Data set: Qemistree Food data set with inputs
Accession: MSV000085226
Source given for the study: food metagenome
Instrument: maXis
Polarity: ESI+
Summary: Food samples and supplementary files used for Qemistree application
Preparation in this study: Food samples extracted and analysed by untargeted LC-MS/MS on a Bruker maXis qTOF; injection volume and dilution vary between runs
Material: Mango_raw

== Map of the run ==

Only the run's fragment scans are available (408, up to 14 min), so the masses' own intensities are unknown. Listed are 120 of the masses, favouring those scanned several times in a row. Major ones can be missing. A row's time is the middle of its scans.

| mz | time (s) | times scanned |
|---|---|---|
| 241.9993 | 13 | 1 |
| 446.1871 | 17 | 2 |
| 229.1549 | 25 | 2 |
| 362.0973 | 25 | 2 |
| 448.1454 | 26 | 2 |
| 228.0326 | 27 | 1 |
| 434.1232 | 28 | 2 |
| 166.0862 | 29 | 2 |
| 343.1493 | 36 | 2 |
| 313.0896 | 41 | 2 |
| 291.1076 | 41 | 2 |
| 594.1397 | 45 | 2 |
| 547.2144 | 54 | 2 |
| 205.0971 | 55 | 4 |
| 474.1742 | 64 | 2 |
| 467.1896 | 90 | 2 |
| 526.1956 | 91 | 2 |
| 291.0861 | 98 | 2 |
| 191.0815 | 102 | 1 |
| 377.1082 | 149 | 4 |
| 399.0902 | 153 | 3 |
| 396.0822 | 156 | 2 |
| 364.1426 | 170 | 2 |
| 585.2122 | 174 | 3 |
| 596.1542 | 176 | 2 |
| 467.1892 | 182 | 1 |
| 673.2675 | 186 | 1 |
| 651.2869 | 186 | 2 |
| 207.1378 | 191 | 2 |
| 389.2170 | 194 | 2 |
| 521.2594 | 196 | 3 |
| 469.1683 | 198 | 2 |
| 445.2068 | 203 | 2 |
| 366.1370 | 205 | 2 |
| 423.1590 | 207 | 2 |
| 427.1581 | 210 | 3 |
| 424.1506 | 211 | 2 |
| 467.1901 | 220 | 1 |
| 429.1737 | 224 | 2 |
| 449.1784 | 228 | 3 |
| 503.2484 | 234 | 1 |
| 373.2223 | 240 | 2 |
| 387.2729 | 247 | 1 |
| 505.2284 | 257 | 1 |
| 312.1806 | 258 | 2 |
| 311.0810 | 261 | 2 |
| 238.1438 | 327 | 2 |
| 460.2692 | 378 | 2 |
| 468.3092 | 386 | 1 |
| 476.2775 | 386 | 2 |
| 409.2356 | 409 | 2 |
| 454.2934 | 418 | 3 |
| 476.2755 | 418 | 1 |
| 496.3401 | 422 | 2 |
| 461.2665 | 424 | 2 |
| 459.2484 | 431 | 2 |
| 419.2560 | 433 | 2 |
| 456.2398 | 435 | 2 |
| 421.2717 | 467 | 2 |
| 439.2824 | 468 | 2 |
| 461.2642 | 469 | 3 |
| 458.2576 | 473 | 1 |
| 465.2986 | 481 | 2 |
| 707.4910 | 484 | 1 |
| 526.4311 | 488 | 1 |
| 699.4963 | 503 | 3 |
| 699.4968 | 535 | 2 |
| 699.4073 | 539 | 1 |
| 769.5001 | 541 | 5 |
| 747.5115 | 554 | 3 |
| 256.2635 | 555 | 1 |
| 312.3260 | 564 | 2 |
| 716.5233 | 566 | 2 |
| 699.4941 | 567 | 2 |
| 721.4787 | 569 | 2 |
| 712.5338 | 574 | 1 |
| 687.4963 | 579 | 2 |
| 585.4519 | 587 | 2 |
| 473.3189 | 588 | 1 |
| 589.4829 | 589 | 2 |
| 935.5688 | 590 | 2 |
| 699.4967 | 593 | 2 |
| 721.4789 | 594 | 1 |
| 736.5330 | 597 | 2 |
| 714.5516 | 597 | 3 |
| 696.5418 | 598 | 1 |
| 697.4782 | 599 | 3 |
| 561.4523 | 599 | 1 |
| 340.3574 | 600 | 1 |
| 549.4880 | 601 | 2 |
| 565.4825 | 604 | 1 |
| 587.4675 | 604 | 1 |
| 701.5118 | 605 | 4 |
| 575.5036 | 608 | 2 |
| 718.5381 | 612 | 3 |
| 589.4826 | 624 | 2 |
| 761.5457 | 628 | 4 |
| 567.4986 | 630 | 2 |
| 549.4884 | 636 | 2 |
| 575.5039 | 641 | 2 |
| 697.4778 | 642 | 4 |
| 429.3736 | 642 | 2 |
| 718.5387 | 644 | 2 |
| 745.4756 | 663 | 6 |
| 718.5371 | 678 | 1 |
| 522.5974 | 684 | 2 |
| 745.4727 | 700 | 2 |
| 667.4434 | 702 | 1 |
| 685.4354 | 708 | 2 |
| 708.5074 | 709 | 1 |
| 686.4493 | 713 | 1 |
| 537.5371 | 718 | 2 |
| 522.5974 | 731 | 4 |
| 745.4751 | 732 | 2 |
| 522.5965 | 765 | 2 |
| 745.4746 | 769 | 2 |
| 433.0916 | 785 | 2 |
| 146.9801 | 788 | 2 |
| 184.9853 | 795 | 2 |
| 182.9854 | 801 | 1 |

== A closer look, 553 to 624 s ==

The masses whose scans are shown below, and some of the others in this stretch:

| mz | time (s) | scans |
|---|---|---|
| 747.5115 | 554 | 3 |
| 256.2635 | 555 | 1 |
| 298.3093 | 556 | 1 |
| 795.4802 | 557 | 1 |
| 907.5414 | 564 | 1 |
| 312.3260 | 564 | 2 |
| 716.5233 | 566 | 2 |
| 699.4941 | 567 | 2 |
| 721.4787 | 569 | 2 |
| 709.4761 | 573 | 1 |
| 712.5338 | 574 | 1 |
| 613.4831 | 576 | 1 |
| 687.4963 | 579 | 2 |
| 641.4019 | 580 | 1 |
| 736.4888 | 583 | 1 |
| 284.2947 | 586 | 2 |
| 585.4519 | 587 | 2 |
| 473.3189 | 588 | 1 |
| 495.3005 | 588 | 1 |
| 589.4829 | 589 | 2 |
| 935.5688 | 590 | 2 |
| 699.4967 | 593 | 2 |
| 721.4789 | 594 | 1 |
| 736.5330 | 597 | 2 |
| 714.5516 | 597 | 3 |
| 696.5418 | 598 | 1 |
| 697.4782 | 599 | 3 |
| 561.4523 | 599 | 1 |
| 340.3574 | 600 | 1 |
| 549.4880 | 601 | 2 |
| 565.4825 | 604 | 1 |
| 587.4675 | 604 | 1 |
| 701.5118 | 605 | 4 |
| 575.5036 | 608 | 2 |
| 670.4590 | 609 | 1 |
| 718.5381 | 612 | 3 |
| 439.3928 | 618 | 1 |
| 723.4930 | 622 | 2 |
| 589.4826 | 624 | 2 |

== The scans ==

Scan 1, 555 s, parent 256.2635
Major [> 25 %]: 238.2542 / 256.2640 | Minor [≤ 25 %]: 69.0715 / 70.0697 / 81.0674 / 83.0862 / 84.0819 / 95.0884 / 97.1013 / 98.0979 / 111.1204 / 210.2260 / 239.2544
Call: Composition C16H34NO+; not identified further. This scan alone may not settle the call.

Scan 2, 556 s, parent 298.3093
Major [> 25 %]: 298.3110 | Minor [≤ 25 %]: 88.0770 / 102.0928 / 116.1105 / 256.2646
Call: Composition C19H40NO+; not identified further. This scan alone may not settle the call.

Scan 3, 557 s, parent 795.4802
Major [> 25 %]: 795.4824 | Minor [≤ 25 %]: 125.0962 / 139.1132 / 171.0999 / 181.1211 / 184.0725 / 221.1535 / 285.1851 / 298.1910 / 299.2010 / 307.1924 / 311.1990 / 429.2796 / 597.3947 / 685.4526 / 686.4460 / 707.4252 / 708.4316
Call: Fragments with one fitting formula: 125.0962 C8H13O+. Formula: undetermined. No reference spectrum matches.

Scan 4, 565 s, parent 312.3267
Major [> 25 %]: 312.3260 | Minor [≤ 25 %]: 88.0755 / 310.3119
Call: Likely formula C20H41NO ([M+H]+, ion C20H42NO+). (p = 0.82).
Chance of each structure for C20H41NO [M+H]+:
  4-hexadecylmorpholine, CCCCCCCCCCCCCCCCN1CCOCC1 (34%)
  other (66%)
Peak formulas, by exact mass:
  88.0755 C4H10NO+
  312.3260 C20H42NO+ (precursor)

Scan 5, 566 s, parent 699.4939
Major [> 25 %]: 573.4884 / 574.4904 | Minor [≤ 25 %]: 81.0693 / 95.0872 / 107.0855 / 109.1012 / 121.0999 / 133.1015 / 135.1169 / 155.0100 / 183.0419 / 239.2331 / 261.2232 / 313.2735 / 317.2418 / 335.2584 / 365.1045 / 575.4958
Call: Likely formula C39H71O8P ([M+H]+, ion C39H72O8P+). (p = 0.99). Class: Glycerophospholipids.
Peak formulas, by exact mass:
  135.1169 C10H15+
  183.0419 C5H12O5P+
  313.2735 C19H37O3+
  335.2584 C21H35O3+
  573.4884 C37H65O4+

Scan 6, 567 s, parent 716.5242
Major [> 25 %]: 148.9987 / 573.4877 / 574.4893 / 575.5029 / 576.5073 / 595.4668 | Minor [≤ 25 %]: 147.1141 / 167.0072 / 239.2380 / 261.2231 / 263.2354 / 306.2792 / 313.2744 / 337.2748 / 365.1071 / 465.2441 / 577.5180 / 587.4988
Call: [M+H]+ of PE 34:2, C39H74NO8P (rule-based lipid annotation).
Peak formulas, by exact mass:
  306.2792 C20H36NO+
  313.2744 C19H37O3+
  337.2748 C21H37O3+
  573.4877 C37H65O4+
  575.5029 C37H67O4+
  577.5180 C37H69O4+

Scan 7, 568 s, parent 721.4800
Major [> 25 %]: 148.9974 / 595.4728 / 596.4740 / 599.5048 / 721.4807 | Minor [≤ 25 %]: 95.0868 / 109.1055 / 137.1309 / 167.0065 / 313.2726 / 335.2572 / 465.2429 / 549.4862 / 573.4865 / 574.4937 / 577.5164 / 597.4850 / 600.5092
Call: Appears at about the same time as scan 5, and together they fit one molecule, C39H71O8P, as [M+H]+ there and [M+Na]+ here. That would make the ion C39H71NaO8P+.

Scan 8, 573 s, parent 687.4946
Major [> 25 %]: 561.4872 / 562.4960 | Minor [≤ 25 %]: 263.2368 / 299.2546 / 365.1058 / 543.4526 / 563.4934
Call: [M+H]+ of C38H71O8P; probably CCCCCC=CCC=CCCCCCCCC(=O)OC(COC(=O)CCCCCCCCCCCCCC)COP(=O)(O)OCC or a near isomer. (p = 0.78). Class: Glycerophospholipids.
Peak formulas, by exact mass:
  263.2368 C18H31O+
  543.4526 C32H64O4P+
  561.4872 C36H65O4+
  562.4960 C36H66O4+•

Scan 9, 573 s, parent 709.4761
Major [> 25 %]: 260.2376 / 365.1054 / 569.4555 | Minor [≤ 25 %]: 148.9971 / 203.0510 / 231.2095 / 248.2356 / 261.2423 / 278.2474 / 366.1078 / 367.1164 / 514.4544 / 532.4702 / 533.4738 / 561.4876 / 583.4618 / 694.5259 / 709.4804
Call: Composition C38H71NaO8P+; not identified further. This ion alone may not settle the call.

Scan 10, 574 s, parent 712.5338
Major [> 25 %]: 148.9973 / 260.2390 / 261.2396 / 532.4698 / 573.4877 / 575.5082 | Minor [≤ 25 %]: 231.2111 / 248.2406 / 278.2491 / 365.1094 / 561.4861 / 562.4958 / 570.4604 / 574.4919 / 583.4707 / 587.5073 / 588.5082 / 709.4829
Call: Composition C40H74NO9+; not identified further. This scan alone may not settle the call.

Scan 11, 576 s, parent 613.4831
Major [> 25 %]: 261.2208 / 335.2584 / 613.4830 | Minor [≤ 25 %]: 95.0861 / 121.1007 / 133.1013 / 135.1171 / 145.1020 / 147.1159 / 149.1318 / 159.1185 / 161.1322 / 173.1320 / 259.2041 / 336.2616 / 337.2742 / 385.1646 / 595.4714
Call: Likely formula C39H64O5 ([M+H]+, ion C39H65O5+). (p = 0.94). Class: Glycerolipids.
Peak formulas, by exact mass:
  95.0861 C7H11+
  121.1007 C9H13+
  133.1013 C10H13+
  135.1171 C10H15+
  145.1020 C11H13+
  147.1159 C11H15+
  149.1318 C11H17+
  161.1322 C12H17+
  173.1320 C13H17+
  261.2208 C18H29O+
  335.2584 C21H35O3+
  337.2742 C21H37O3+
  595.4714 C39H63O4+ loss of H2O
  613.4830 C39H65O5+ (precursor)

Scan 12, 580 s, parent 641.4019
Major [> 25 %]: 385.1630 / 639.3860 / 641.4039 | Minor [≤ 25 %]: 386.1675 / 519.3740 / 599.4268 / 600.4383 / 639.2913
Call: Tentative composition C36H58NaO8+.

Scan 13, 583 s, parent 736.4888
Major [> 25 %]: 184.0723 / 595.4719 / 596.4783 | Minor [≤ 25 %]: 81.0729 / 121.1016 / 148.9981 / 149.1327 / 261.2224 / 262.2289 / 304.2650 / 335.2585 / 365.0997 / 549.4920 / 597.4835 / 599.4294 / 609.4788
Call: Composition C41H71NO8P+; not identified further. (p = 1.00). Class: Glycerophospholipids.
Peak formulas, by exact mass:
  121.1016 C9H13+
  184.0723 C5H15NO4P+
  335.2585 C21H35O3+
  595.4719 C39H63O4+
  596.4783 C35H67NO4P+

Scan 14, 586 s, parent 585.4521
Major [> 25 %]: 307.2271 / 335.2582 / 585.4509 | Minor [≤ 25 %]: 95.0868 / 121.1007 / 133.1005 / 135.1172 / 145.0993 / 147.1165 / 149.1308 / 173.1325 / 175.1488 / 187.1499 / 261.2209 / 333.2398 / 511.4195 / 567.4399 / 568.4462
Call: Tentative composition C37H61O5+.
Peak formulas, by exact mass:
  121.1007 C9H13+
  133.1005 C10H13+
  135.1172 C10H15+
  147.1165 C11H15+
  173.1325 C13H17+
  175.1488 C13H19+
  261.2209 C18H29O+
  307.2271 C19H31O3+
  335.2582 C21H35O3+
  567.4399 C37H59O4+ loss of H2O
  568.4462 C37H60O4+•
  585.4509 C37H61O5+ (precursor)

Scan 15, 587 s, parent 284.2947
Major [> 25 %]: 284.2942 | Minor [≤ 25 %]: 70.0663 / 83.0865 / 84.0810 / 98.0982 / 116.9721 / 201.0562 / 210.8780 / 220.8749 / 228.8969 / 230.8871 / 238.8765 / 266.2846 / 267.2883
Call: Likely formula C18H37NO ([M+H]+, ion C18H38NO+).

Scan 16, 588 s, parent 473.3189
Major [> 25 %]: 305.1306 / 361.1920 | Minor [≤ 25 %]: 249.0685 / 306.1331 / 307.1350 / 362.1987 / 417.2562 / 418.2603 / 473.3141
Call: Likely formula C29H45O3P ([M+H]+, ion C29H46O3P+). (p = 0.94). Class: Benzene and substituted derivatives.
Chance of each structure for C29H45O3P [M+H]+:
  CC(C)(C)c1ccc(OP(C)(=O)Oc2ccc(C(C)(C)C)cc2C(C)(C)C)c(C(C)(C)C)c1 (25%)
  bis(2,4-ditert-butylphenyl) methyl phosphite, COP(Oc1ccc(C(C)(C)C)cc1C(C)(C)C)Oc1ccc(C(C)(C)C)cc1C(C)(C)C (14%)
  Cc1cc(C(C)(C)C)c(OP(O)Oc2ccc(C(C)(C)C)cc2C(C)(C)C)c(C(C)(C)C)c1 (11%)
  other (50%)
Peak formulas, by exact mass:
  305.1306 C17H22O3P+
  361.1920 C21H30O3P+
  417.2562 C25H38O3P+ loss of C4H8
  473.3141 C29H46O3P+ (precursor)

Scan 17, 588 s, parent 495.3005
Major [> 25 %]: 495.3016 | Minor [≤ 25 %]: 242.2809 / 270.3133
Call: Elutes with scan 16, and together they fit one molecule, C29H45O3P, as [M+H]+ there and [M+Na]+ here. That would make the ion C29H45NaO3P+.

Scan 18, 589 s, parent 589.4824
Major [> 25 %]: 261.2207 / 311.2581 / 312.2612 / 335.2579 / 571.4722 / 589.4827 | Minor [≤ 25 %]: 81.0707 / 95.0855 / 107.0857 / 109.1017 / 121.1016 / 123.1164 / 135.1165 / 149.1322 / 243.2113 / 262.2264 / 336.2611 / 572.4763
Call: Composition C37H65O5+; not identified further. (p = 1.00). Class: Glycerolipids.
Peak formulas, by exact mass:
  81.0707 C6H9+
  95.0855 C7H11+
  107.0857 C8H11+
  109.1017 C8H13+
  121.1016 C9H13+
  123.1164 C9H15+
  135.1165 C10H15+
  149.1322 C11H17+
  243.2113 C18H27+
  261.2207 C18H29O+
  311.2581 C19H35O3+
  335.2579 C21H35O3+
  571.4722 C37H63O4+ loss of H2O
  589.4827 C37H65O5+ (precursor)

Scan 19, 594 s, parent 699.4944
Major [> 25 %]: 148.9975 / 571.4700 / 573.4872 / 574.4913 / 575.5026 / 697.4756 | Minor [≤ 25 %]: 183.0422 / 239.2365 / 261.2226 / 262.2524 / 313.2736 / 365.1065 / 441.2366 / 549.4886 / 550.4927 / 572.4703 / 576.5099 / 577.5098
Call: Formula candidates: C37H73NaO8P+ 0.45. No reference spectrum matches.

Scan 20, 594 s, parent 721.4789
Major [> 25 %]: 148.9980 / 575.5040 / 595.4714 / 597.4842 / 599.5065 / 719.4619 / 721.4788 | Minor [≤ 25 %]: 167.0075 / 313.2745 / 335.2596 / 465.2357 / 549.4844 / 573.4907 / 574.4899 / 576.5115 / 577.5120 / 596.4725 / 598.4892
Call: Composition C39H71NaO8P+; not identified further. This ion alone may not settle the call. (p = 0.92).
Peak formulas, by exact mass:
  148.9980 C2H7NaO4P+
  167.0075 C2H9NaO5P+
  313.2745 C19H37O3+
  465.2357 C23H39NaO6P+
  549.4844 C33H66NaO4+
  575.5040 C37H67O4+
  576.5115 C37H68O4+•
  597.4842 C37H66NaO4+
  721.4788 C39H71NaO8P+ (precursor)

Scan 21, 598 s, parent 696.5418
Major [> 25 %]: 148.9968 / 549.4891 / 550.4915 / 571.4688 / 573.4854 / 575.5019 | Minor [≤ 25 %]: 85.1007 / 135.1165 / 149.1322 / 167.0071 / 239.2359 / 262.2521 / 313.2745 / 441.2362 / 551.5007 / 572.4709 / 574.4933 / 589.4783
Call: Tentative composition C40H74NO8+. (p = 0.56).
Peak formulas, by exact mass:
  85.1007 C6H13+
  135.1165 C10H15+
  149.1322 C11H17+
  262.2521 C18H32N+
  313.2745 C19H37O3+
  549.4891 C35H65O4+
  573.4854 C37H65O4+
  574.4933 C37H66O4+•
  575.5019 C37H67O4+

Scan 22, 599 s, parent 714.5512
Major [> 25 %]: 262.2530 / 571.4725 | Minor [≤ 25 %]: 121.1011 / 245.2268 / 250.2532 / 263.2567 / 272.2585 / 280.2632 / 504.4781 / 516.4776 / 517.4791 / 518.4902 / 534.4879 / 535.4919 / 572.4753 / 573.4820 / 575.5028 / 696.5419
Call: Tentatively the lipid HexCer 34:2;O3 (C40H75NO9, [M+H]+). (p = 0.57).
Peak formulas, by exact mass:
  245.2268 C18H29+
  250.2532 C17H32N+
  262.2530 C18H32N+
  272.2585 C16H34NO2+
  280.2632 C18H34NO+
  504.4781 C33H62NO2+
  516.4776 C34H62NO2+
  534.4879 C34H64NO3+
  571.4725 C37H63O4+
  696.5419 C40H74NO8+ loss of H2O

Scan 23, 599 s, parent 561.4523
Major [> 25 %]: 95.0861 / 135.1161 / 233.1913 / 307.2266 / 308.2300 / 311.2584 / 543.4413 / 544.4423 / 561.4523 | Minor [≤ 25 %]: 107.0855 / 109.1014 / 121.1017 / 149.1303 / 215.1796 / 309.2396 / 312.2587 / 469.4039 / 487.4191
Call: Tentative composition C35H61O5+.
Peak formulas, by exact mass:
  95.0861 C7H11+
  107.0855 C8H11+
  109.1014 C8H13+
  121.1017 C9H13+
  135.1161 C10H15+
  215.1796 C16H23+
  307.2266 C19H31O3+
  311.2584 C19H35O3+
  469.4039 C32H53O2+ loss of C3H8O3
  543.4413 C35H59O4+ loss of H2O
  561.4523 C35H61O5+ (precursor)

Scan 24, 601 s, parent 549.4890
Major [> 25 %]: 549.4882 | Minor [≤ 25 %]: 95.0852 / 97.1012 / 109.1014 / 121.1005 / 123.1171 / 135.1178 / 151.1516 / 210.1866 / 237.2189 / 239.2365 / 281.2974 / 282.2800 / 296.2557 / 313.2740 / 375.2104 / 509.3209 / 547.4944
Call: Tentative composition C35H65O4+.

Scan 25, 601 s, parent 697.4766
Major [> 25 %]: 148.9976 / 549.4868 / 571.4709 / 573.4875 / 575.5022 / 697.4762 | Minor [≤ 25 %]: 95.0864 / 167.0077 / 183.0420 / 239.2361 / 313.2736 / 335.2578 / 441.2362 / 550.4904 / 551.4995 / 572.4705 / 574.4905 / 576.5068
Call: Likely formula C37H71O8P ([M+Na]+, ion C37H71NaO8P+). (p = 0.77). Class: Glycerophospholipids.
Peak formulas, by exact mass:
  95.0864 C7H11+
  148.9976 C2H7NaO4P+
  167.0077 C2H9NaO5P+
  239.2361 C16H31O+
  313.2736 C19H37O3+
  335.2578 C21H35O3+
  441.2362 C21H39NaO6P+
  551.4995 C33H68NaO4+
  571.4709 C35H64NaO4+
  573.4875 C35H66NaO4+
  575.5022 C35H68NaO4+
  697.4762 C37H71NaO8P+ (precursor)

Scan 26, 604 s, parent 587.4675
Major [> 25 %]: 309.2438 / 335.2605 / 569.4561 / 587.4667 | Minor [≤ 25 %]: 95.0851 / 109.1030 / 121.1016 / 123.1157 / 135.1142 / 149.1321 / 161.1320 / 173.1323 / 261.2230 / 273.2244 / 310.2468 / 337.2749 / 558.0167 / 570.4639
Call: Composition C37H63O5+; not identified further.

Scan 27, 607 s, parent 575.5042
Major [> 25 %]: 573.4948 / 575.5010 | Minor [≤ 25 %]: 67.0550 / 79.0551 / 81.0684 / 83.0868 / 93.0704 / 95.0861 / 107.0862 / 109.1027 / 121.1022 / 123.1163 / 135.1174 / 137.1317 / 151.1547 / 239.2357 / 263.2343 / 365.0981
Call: Tentative composition C37H67O4+. This scan alone may not settle the call.

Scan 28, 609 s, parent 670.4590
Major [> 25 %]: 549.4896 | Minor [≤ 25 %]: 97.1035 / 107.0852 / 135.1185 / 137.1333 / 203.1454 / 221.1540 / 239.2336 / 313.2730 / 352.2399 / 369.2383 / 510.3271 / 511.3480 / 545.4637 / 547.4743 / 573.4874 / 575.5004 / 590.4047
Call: Fragments with one fitting formula: 107.0852 C8H11+. Formula: undetermined. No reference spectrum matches.

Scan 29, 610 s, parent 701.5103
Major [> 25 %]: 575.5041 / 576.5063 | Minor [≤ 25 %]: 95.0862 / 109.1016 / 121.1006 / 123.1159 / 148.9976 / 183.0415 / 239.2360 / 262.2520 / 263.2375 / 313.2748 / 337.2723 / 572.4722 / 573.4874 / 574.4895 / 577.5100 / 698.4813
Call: Likely formula C39H73O8P ([M+H]+, ion C39H74O8P+). (p = 0.99). Class: Glycerophospholipids.
Peak formulas, by exact mass:
  95.0862 C7H11+
  183.0415 C5H12O5P+
  239.2360 C16H31O+
  263.2375 C18H31O+
  313.2748 C19H37O3+
  337.2723 C21H37O3+
  573.4874 C37H65O4+
  575.5041 C37H67O4+

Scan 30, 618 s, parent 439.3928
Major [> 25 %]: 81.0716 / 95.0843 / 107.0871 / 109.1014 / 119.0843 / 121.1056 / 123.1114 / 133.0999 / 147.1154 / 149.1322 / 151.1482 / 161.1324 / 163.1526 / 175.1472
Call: Tentative composition C31H51O+.

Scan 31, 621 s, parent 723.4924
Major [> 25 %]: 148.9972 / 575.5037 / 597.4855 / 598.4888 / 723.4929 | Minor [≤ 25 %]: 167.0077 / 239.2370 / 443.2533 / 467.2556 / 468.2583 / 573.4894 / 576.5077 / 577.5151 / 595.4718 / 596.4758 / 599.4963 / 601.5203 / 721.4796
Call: [M+Na]+ of C39H73O8P; a weak lead is CCCCCC=CCC=CCCCCCCCC(=O)OCC(COP(=O)(O)OCC)OC(=O)CCCCCCCCCCCCCCC or something close to it. (p = 0.53). Class: Glycerophospholipids.
Peak formulas, by exact mass:
  148.9972 C2H7NaO4P+
  167.0077 C2H9NaO5P+
  443.2533 C21H41NaO6P+
  575.5037 C37H67O4+
  577.5151 C35H70NaO4+
  723.4929 C39H73NaO8P+ (precursor)

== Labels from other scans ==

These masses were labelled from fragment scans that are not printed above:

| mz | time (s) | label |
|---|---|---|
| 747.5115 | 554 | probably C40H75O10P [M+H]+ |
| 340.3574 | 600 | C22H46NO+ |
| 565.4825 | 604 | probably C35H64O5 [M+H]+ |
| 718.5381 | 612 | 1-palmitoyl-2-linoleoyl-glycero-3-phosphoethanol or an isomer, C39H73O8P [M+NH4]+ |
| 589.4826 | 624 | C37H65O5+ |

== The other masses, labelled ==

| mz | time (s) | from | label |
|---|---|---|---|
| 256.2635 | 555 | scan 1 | probably C16H34NO+ |
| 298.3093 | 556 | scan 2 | probably C19H40NO+ |
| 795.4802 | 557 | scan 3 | no label |
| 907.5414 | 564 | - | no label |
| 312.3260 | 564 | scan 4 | probably C20H41NO [M+H]+ |
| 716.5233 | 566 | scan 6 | PE 34:2, C39H74NO8P [M+H]+ |
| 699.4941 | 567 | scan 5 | probably C39H71O8P [M+H]+ |
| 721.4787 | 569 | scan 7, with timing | probably [M+Na]+ of the molecule that gives 699.4941 (C39H71O8P) |
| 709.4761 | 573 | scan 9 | probably C38H71NaO8P+ |
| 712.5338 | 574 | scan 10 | probably C40H74NO9+ |
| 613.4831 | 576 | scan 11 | probably C39H64O5 [M+H]+ |
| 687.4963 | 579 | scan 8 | likely CCCCCC=CCC=CCCCCCCCC(=O)OC(COC(=O)CCCCCCCCCCCCCC)COP(=O)(O)OCC or an isomer, C38H71O8P [M+H]+ |
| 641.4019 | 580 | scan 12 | tentatively C36H58NaO8+ |
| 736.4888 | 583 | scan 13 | C41H71NO8P+ |
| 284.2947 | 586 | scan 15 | probably C18H37NO [M+H]+ |
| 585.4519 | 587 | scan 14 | tentatively C37H61O5+ |
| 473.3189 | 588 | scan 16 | probably C29H45O3P [M+H]+ |
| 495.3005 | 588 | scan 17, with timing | probably [M+Na]+ of the molecule that gives 473.3189 (C29H45O3P) |
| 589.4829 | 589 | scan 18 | C37H65O5+ |
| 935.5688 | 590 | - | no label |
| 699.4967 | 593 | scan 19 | no label |
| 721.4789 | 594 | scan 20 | probably C39H71NaO8P+ |
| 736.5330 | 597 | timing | probably [M+Na]+ of the molecule that gives 714.5516 (tentatively HexCer 34:2;O3) |
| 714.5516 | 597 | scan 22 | tentatively HexCer 34:2;O3, C40H75NO9 [M+H]+ |
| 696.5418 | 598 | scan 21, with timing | probably [M+H-H2O]+ of the molecule that gives 714.5516 (tentatively HexCer 34:2;O3) |
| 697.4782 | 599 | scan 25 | probably C37H71O8P [M+Na]+ |
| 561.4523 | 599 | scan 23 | tentatively C35H61O5+ |
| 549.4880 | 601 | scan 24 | tentatively C35H65O4+ |
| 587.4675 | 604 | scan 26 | probably C37H63O5+ |
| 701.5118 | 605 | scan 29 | probably C39H73O8P [M+H]+ |
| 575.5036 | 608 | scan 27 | tentatively C37H67O4+ |
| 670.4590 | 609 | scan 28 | no label |
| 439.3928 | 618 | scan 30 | tentatively C31H51O+ |
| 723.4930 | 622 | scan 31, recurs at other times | tentatively CCCCCC=CCC=CCCCCCCCC(=O)OCC(COP(=O)(O)OCC)OC(=O)CCCCCCCCCCCCCCC or an isomer, C39H73O8P [M+Na]+ (perhaps background, or a peak's tail) |

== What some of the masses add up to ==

- At 567 s, 2 masses probably come from one molecule, C39H71O8P: 699.4941 [M+H]+ and 721.4787 [M+Na]+.
- At 588 s, 2 masses probably come from one molecule, C29H45O3P: 473.3189 [M+H]+ and 495.3005 [M+Na]+.
- At 597 s, 3 masses probably come from one molecule, tentatively HexCer 34:2;O3 (C40H75NO9): 714.5516 [M+H]+, 736.5330 [M+Na]+ and 696.5418 [M+H-H2O]+.